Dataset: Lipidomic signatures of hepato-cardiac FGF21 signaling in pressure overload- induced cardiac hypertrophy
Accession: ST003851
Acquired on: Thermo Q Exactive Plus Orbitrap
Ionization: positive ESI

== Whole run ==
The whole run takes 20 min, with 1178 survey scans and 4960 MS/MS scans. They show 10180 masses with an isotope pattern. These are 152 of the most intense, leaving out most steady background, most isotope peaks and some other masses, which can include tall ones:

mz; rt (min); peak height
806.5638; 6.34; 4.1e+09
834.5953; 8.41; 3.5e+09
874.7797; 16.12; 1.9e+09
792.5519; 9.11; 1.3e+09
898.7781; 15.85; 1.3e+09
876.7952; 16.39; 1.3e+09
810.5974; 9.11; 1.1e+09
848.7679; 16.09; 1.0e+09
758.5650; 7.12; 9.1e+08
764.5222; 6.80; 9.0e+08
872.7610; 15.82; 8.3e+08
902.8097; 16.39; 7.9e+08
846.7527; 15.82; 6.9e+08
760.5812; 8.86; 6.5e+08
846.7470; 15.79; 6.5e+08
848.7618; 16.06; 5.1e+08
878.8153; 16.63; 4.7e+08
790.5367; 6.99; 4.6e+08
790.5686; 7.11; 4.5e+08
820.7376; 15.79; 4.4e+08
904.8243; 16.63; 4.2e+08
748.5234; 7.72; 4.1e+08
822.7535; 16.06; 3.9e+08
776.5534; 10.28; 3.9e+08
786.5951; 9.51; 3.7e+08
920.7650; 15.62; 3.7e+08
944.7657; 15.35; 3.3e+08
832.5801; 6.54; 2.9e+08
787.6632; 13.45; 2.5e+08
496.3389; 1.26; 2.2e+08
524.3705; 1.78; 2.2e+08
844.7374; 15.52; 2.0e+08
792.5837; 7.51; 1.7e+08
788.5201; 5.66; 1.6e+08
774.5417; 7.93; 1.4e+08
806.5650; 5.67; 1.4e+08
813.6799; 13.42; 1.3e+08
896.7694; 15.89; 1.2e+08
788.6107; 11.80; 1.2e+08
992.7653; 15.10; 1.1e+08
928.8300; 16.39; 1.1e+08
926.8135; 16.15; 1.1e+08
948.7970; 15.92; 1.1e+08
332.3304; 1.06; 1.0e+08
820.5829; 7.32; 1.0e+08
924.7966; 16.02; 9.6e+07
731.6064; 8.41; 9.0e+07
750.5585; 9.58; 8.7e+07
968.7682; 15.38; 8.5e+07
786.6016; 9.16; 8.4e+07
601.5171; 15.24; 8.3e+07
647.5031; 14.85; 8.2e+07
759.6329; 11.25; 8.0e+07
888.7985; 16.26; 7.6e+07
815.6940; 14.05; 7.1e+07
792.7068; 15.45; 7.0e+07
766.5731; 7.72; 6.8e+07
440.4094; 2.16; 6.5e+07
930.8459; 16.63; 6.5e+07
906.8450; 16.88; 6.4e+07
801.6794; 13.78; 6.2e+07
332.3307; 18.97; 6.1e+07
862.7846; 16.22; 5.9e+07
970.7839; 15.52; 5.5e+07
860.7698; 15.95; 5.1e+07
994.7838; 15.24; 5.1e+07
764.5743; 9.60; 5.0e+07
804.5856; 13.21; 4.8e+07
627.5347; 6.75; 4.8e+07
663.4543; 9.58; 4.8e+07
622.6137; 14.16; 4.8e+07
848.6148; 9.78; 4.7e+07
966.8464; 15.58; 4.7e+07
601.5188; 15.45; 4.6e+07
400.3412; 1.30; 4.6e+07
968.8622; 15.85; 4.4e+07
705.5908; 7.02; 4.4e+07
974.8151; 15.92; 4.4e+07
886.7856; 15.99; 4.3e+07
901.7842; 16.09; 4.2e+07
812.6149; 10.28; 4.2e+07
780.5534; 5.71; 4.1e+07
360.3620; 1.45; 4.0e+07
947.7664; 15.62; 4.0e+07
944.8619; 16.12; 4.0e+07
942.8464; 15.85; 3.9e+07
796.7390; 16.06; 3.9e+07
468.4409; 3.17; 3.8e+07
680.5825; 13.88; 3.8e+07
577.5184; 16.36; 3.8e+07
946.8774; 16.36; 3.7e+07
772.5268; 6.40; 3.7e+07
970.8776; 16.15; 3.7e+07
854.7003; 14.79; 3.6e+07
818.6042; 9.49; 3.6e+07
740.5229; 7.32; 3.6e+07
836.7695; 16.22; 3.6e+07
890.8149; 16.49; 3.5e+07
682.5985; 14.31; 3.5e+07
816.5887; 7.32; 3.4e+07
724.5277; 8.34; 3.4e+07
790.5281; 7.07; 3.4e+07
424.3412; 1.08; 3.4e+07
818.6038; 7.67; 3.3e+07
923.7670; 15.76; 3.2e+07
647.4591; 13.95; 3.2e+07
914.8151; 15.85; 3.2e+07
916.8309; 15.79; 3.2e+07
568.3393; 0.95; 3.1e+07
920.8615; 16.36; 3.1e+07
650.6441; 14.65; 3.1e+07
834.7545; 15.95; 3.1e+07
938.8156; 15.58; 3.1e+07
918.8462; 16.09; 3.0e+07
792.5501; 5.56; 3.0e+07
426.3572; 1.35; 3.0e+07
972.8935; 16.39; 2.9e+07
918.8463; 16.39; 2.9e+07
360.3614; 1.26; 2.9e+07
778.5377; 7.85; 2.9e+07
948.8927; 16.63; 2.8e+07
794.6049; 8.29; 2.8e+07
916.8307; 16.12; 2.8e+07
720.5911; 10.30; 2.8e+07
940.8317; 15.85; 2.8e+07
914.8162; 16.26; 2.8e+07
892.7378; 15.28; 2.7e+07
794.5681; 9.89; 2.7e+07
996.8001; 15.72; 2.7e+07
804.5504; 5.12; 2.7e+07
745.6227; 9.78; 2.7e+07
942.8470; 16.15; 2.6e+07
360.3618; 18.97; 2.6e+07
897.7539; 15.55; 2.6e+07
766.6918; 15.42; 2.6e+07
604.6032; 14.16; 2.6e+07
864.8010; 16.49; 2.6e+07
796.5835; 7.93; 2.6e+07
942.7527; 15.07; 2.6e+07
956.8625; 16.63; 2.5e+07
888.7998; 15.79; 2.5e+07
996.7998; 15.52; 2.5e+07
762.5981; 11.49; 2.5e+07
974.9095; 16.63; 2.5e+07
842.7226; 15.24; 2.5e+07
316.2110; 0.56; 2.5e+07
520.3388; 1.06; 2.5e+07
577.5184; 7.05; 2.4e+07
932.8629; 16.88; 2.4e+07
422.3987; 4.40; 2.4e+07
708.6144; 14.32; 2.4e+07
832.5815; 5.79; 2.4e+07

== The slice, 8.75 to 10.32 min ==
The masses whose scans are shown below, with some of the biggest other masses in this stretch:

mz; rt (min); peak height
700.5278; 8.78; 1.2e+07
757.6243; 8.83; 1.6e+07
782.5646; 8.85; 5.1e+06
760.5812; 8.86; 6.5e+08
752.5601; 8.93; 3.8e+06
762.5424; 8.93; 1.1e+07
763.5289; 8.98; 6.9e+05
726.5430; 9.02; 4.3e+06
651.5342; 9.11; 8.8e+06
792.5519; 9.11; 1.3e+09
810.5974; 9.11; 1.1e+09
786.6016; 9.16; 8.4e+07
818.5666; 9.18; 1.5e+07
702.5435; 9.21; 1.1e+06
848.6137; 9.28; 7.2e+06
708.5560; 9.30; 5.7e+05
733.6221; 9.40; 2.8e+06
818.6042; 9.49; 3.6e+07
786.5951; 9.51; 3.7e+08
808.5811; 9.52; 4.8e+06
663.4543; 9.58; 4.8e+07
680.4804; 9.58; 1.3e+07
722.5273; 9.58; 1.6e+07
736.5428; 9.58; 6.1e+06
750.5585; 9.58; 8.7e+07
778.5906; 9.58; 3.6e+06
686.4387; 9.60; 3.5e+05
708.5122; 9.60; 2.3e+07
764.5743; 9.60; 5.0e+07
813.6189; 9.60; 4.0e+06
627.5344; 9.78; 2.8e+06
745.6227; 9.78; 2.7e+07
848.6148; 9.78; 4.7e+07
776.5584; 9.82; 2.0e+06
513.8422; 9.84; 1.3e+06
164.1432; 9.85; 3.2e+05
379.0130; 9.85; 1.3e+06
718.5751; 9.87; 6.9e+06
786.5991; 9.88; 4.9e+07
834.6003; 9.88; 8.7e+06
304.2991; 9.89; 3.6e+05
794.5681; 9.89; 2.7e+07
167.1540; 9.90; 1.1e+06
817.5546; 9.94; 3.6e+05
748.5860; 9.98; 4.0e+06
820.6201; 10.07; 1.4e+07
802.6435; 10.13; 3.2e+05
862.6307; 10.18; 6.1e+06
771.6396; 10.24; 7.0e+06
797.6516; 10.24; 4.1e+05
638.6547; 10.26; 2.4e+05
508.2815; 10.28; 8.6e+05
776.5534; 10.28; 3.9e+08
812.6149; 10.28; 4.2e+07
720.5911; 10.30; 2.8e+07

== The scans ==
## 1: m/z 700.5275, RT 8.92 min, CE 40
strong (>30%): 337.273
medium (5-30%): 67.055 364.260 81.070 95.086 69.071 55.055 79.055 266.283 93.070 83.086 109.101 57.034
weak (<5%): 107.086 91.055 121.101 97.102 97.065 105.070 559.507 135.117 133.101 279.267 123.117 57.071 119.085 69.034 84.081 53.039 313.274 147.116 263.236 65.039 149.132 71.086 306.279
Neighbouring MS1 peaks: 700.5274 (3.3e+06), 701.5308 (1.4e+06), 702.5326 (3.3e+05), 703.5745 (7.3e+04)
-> Ion formula C39H75NO7P+; adduct and structure open. Class: Glycerophospholipids.
Peak formulas, by exact mass:
364.260 = C22H36O4+•
121.101 = C9H13+
109.101 = C8H13+
107.086 = C8H11+
97.102 = C7H13+
95.086 = C7H11+
93.070 = C7H9+
91.055 = C7H7+
83.086 = C6H11+
81.070 = C6H9+
79.055 = C6H7+
69.071 = C5H9+
67.055 = C5H7+
57.034 = C3H5O+
55.055 = C4H7+

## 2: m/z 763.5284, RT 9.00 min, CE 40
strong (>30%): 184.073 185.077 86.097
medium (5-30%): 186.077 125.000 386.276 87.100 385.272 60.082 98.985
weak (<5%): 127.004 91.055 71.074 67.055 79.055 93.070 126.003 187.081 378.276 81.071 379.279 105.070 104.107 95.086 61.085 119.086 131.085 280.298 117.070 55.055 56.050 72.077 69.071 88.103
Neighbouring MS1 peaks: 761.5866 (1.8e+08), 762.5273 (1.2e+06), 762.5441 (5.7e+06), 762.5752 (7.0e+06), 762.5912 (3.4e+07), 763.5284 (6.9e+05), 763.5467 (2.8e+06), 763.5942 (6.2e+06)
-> Low-mass fragments fit 86.097 C5H12N+, 60.082 C3H10N+. The spectrum may be mixed.

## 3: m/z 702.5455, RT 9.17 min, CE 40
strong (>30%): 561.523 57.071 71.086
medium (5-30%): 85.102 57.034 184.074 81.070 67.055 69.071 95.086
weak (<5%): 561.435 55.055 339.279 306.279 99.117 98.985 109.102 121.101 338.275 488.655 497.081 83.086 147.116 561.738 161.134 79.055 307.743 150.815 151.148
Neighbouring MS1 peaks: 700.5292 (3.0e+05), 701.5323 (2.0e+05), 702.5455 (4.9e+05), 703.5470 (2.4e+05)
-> Tentative composition C39H77NO7P+. Class: Glycerophospholipids.
Peak formulas, by exact mass:
561.523 = C37H69O3+
184.074 = C5H15NO4P+
95.086 = C7H11+
85.102 = C6H13+
81.070 = C6H9+
71.086 = C5H11+
69.071 = C5H9+
67.055 = C5H7+
57.071 = C4H9+
57.034 = C3H5O+
55.055 = C4H7+

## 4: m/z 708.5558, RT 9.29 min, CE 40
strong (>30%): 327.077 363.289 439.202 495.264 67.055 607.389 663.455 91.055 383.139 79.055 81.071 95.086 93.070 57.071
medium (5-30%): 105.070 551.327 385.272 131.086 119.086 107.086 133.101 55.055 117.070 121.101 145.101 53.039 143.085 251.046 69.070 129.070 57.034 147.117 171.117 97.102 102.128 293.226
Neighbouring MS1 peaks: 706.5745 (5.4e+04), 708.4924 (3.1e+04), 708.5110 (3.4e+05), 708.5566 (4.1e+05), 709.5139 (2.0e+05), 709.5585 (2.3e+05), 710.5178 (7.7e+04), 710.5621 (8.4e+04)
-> Ion formula C45H74NO5+; adduct and structure open. Class: Glycerolipids.
Peak formulas, by exact mass:
363.289 = C23H39O3+
293.226 = C22H29+
171.117 = C13H15+
147.117 = C11H15+
145.101 = C11H13+
143.085 = C11H11+
133.101 = C10H13+
131.086 = C10H11+
129.070 = C10H9+
121.101 = C9H13+
119.086 = C9H11+
117.070 = C9H9+
107.086 = C8H11+
105.070 = C8H9+
97.102 = C7H13+
95.086 = C7H11+
93.070 = C7H9+
91.055 = C7H7+
81.071 = C6H9+
79.055 = C6H7+
69.070 = C5H9+
67.055 = C5H7+
57.071 = C4H9+
57.034 = C3H5O+
55.055 = C4H7+
53.039 = C4H5+

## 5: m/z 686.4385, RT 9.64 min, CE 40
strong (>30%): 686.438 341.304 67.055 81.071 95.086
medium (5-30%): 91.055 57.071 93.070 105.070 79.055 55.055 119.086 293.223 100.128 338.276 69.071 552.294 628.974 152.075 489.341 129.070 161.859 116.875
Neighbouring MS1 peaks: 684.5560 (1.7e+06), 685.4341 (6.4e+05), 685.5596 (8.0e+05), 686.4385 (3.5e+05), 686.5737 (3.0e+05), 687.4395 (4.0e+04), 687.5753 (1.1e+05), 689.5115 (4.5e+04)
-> Low-mass fragments fit 129.070 C10H9+, 119.086 C9H11+, 105.070 C8H9+, 95.086 C7H11+, 93.070 C7H9+, 91.055 C7H7+, 81.071 C6H9+, 79.055 C6H7+, 69.071 C5H9+, 67.055 C5H7+, 57.071 C4H9+, 55.055 C4H7+. Often a marker: 91.055 (benzyl or tropylium); isomers are possible.

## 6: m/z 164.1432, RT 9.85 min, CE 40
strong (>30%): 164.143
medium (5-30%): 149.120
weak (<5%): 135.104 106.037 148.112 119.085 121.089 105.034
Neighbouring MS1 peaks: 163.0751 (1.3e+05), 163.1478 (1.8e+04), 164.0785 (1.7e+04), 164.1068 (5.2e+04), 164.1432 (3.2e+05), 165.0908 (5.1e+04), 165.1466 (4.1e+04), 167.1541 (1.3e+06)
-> Ion C11H18N+, likely [M+H]+ of C11H17N; structure open.
Peak formulas, by exact mass:
164.143 = C11H18N+ (precursor)
149.120 = C10H15N+•
135.104 = C9H13N+•
121.089 = C8H11N+•
119.085 = C9H11+ (C2H7N lost)

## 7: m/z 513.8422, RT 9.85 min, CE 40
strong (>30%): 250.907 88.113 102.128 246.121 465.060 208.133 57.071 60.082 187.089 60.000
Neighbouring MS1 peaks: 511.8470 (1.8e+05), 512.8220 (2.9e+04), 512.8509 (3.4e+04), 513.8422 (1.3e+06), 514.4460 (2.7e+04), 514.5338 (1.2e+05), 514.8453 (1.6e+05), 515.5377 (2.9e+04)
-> Reads as inorganic or metal-containing ion. A better scan would help confirm this.

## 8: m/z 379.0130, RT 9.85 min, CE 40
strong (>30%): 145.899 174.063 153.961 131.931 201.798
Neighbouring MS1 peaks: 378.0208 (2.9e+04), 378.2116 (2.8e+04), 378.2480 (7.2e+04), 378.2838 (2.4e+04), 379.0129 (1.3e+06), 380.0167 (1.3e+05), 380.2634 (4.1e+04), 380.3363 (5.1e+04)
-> Reads as inorganic or metal-containing ion.

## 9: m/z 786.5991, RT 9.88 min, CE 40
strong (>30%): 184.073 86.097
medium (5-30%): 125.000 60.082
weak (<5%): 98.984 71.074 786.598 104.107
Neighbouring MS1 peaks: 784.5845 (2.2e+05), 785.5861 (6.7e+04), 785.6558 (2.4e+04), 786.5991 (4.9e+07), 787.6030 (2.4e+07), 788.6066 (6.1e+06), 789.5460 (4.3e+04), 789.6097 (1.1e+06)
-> Lipid: PC 36:2 (C44H84NO8P, [M+H]+). Sum composition; the individual chains are not resolved.
Peak formulas, by exact mass:
786.598 = C44H85NO8P+ (precursor)
184.073 = C5H15NO4P+
125.000 = C2H6O4P+
86.097 = C5H12N+
60.082 = C3H10N+

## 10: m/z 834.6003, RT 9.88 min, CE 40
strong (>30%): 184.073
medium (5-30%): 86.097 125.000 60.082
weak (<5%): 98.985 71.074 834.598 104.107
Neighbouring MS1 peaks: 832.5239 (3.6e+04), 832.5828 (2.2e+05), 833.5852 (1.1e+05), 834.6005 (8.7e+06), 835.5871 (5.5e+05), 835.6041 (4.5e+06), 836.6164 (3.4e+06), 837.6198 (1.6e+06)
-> Fragments are those of a phosphatidylcholine. Mass fits PC 40:6, C48H84NO8P, as [M+H]+. Only the total of carbons and double bonds is known.
Peak formulas, by exact mass:
834.598 = C48H85NO8P+ (precursor)
184.073 = C5H15NO4P+
125.000 = C2H6O4P+
86.097 = C5H12N+
60.082 = C3H10N+

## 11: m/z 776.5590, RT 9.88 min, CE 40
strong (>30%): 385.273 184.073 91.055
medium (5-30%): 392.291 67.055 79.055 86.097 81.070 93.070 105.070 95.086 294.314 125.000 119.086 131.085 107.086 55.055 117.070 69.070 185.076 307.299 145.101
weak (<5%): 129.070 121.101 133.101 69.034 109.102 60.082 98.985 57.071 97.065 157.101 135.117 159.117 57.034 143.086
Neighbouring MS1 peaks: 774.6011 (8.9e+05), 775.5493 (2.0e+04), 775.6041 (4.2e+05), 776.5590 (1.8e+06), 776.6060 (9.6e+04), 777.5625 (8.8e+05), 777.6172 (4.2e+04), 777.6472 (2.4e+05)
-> Ion formula C45H79NO7P+; adduct and structure open. Class: Glycerophospholipids.
Peak formulas, by exact mass:
392.291 = C24H40O4+•
307.299 = C21H39O+
184.073 = C5H15NO4P+
145.101 = C11H13+
131.085 = C10H11+
129.070 = C10H9+
125.000 = C2H6O4P+
121.101 = C9H13+
119.086 = C9H11+
117.070 = C9H9+
107.086 = C8H11+
105.070 = C8H9+
95.086 = C7H11+
93.070 = C7H9+
91.055 = C7H7+
86.097 = C5H12N+
81.070 = C6H9+
79.055 = C6H7+
69.070 = C5H9+
67.055 = C5H7+
55.055 = C4H7+

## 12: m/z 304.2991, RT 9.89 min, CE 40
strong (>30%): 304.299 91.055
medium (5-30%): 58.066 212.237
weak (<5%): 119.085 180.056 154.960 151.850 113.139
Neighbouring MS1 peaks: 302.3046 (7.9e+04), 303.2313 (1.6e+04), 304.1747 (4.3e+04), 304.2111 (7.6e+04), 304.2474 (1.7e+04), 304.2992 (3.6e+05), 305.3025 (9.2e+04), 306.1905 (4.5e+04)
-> [M]+ of C21H38N: Benzododecinium, CCCCCCCCCCCC[N+](C)(C)Cc1ccccc1, or an isomer much like it. Class: Benzene and substituted derivatives.
Peak formulas, by exact mass:
304.299 = C21H38N+ (precursor)
212.237 = C14H30N+ (C7H8 lost)
119.085 = C9H11+
91.055 = C7H7+
58.066 = C3H8N+

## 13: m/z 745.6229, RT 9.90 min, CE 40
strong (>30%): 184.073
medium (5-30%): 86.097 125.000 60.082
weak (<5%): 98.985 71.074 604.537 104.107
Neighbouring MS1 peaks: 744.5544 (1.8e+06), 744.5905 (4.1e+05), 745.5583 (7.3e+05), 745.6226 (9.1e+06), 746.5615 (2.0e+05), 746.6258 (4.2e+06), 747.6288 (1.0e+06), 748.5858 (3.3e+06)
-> SM 37:1;O2, C42H85N2O6P, [M+H]+; sphingomyelin by its class-specific fragments. Only the total of carbons and double bonds is known.
Peak formulas, by exact mass:
184.073 = C5H15NO4P+
125.000 = C2H6O4P+
86.097 = C5H12N+
60.082 = C3H10N+

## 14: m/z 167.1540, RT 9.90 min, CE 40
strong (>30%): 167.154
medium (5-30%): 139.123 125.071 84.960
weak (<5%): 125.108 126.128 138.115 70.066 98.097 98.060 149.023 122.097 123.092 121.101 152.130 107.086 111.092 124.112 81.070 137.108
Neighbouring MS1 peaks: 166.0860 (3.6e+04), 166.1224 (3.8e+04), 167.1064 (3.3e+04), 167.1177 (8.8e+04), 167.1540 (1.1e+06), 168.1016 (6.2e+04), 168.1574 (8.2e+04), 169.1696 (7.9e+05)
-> Ion formula C10H19N2+; adduct and structure open.
Peak formulas, by exact mass:
167.154 = C10H19N2+ (precursor)
139.123 = C8H15N2+ (C2H4 lost)
137.108 = C8H13N2+ (C2H6 lost)
126.128 = C8H16N+ (C2H3N lost)
125.108 = C7H13N2+ (C3H6 lost)
124.112 = C8H14N+ (C2H5N lost)
123.092 = C7H11N2+ (C3H8 lost)
122.097 = C8H12N+ (C2H7N lost)
121.101 = C9H13+ (CH6N2 lost)
111.092 = C6H11N2+ (C4H8 lost)
107.086 = C8H11+ (C2H8N2 lost)
98.097 = C6H12N+ (C4H7N lost)
81.070 = C6H9+ (C4H10N2 lost)
70.066 = C4H8N+ (C6H11N lost)

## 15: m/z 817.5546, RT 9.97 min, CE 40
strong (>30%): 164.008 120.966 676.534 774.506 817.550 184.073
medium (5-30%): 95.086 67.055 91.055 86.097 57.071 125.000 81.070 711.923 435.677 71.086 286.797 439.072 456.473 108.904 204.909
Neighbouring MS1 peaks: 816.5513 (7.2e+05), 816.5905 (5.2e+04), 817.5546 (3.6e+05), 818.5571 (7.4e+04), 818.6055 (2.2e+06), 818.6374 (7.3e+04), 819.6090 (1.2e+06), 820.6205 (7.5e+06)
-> Low-mass fragments fit 95.086 C7H11+, 91.055 C7H7+, 86.097 C5H12N+, 81.070 C6H9+, 71.086 C5H11+, 67.055 C5H7+, 57.071 C4H9+. Often a marker: 91.055 (benzyl or tropylium); isomers are possible.

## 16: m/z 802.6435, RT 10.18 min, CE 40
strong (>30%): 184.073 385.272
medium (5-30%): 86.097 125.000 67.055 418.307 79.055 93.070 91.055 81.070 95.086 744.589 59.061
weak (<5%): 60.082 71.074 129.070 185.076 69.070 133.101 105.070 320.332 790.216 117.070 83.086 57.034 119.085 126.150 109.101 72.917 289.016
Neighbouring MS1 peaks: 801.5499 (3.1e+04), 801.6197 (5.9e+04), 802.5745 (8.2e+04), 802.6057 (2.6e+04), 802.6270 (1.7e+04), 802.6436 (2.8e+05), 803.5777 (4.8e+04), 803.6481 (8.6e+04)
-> Tentatively the lipid SM 39:3;O3 (C44H85N2O7P, [M+NH4]+).
Peak formulas, by exact mass:
744.589 = C42H83NO7P+ (C2H6N2 lost)
418.307 = C24H40N3O3+
125.000 = C2H6O4P+
95.086 = C7H11+
93.070 = C7H9+
91.055 = C7H7+
86.097 = C5H12N+
81.070 = C6H9+
79.055 = C6H7+
67.055 = C5H7+
60.082 = C3H10N+
59.061 = C2H7N2+

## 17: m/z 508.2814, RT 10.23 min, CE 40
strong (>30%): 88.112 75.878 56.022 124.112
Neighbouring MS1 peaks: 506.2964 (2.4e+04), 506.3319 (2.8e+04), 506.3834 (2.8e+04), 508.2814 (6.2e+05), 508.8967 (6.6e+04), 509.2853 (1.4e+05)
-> Ion formula C27H43NO6P+; adduct and structure open. This ion alone may not settle the call.
Peak formulas, by exact mass:
124.112 = C8H14N+
88.112 = C5H14N+

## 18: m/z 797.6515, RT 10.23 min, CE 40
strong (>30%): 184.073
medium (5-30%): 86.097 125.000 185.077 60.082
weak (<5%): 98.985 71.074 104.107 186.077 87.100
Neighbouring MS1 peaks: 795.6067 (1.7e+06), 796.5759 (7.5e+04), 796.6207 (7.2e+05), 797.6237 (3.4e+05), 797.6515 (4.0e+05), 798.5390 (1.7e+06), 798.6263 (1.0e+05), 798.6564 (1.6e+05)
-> Ion formula C46H90N2O6P+; adduct and structure open. Class: Sphingolipids.
Peak formulas, by exact mass:
184.073 = C5H15NO4P+
125.000 = C2H6O4P+
98.985 = H4O4P+
86.097 = C5H12N+
60.082 = C3H10N+

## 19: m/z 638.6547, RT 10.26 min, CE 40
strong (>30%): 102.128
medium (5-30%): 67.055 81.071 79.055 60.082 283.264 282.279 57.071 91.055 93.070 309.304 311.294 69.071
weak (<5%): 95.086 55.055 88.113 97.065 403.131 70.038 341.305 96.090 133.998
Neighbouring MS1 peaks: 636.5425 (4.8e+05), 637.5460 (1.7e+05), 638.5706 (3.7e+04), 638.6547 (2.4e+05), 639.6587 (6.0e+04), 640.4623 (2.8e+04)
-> Low-mass fragments fit 102.128 C6H16N+, 93.070 C7H9+, 91.055 C7H7+, 81.071 C6H9+, 79.055 C6H7+, 69.071 C5H9+, 67.055 C5H7+, 60.082 C3H10N+, 57.071 C4H9+. Candidate ion formulas, none certain: C40H84N3O2+, score 0.11.

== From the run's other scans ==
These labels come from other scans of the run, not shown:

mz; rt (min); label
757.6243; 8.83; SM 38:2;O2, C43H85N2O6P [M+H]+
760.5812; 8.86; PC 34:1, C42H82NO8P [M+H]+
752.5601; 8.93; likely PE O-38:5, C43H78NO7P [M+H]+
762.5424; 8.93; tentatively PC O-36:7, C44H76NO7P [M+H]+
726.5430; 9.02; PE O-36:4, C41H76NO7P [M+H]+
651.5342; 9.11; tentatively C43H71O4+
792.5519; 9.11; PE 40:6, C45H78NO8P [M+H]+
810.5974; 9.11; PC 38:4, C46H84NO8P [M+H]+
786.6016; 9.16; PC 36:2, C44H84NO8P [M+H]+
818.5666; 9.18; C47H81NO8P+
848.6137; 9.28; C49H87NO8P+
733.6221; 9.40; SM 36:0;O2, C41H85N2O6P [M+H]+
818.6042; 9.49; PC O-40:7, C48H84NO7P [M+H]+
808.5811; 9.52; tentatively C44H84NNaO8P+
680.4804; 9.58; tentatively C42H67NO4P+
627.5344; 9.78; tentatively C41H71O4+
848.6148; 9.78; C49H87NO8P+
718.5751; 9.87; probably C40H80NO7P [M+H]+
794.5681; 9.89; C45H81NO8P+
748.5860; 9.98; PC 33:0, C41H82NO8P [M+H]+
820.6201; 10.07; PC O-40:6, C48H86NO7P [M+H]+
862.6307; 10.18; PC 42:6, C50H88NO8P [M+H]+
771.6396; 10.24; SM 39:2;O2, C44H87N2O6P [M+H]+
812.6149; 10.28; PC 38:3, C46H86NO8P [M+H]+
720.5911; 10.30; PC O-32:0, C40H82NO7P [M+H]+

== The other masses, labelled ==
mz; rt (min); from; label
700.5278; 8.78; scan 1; C39H75NO7P+
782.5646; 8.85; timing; probably [M+Na]+ of the molecule that gives 760.5812 (PC 34:1)
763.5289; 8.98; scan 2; no label
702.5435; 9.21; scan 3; tentatively C39H77NO7P+
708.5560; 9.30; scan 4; C45H74NO5+
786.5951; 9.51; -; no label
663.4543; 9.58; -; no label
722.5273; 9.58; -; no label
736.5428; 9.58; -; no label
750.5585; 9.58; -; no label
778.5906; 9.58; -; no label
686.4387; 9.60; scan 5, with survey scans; probably an isotope peak of 685.4344
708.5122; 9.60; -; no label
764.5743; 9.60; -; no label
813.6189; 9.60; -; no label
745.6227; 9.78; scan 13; SM 37:1;O2, C42H85N2O6P [M+H]+
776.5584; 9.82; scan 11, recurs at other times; C45H79NO7P+ (perhaps background, or a peak's tail)
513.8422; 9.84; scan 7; probably an inorganic or metal-containing ion
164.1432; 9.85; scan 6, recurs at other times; probably C11H17N [M+H]+ (perhaps background, or a peak's tail)
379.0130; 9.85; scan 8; probably an inorganic or metal-containing ion
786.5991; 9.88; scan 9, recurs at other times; PC 36:2, C44H84NO8P [M+H]+ (perhaps background, or a peak's tail)
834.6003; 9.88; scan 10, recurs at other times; PC 40:6, C48H84NO8P [M+H]+ (perhaps background, or a peak's tail)
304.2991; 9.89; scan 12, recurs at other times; Benzododecinium or an isomer, C21H38N [M]+, usually a lab contaminant (perhaps background, or a peak's tail)
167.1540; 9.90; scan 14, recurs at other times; C10H19N2+ (perhaps background, or a peak's tail)
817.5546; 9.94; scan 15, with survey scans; probably an isotope peak of 816.5516
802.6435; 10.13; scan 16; tentatively SM 39:3;O3, C44H85N2O7P [M+NH4]+
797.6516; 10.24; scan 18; C46H90N2O6P+
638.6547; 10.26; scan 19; no label
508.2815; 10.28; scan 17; probably C27H43NO6P+
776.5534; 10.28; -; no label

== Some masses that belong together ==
- At 8.86 min, 2 masses probably come from one molecule, PC 34:1 (C42H82NO8P): 760.5812 [M+H]+ and 782.5646 [M+Na]+.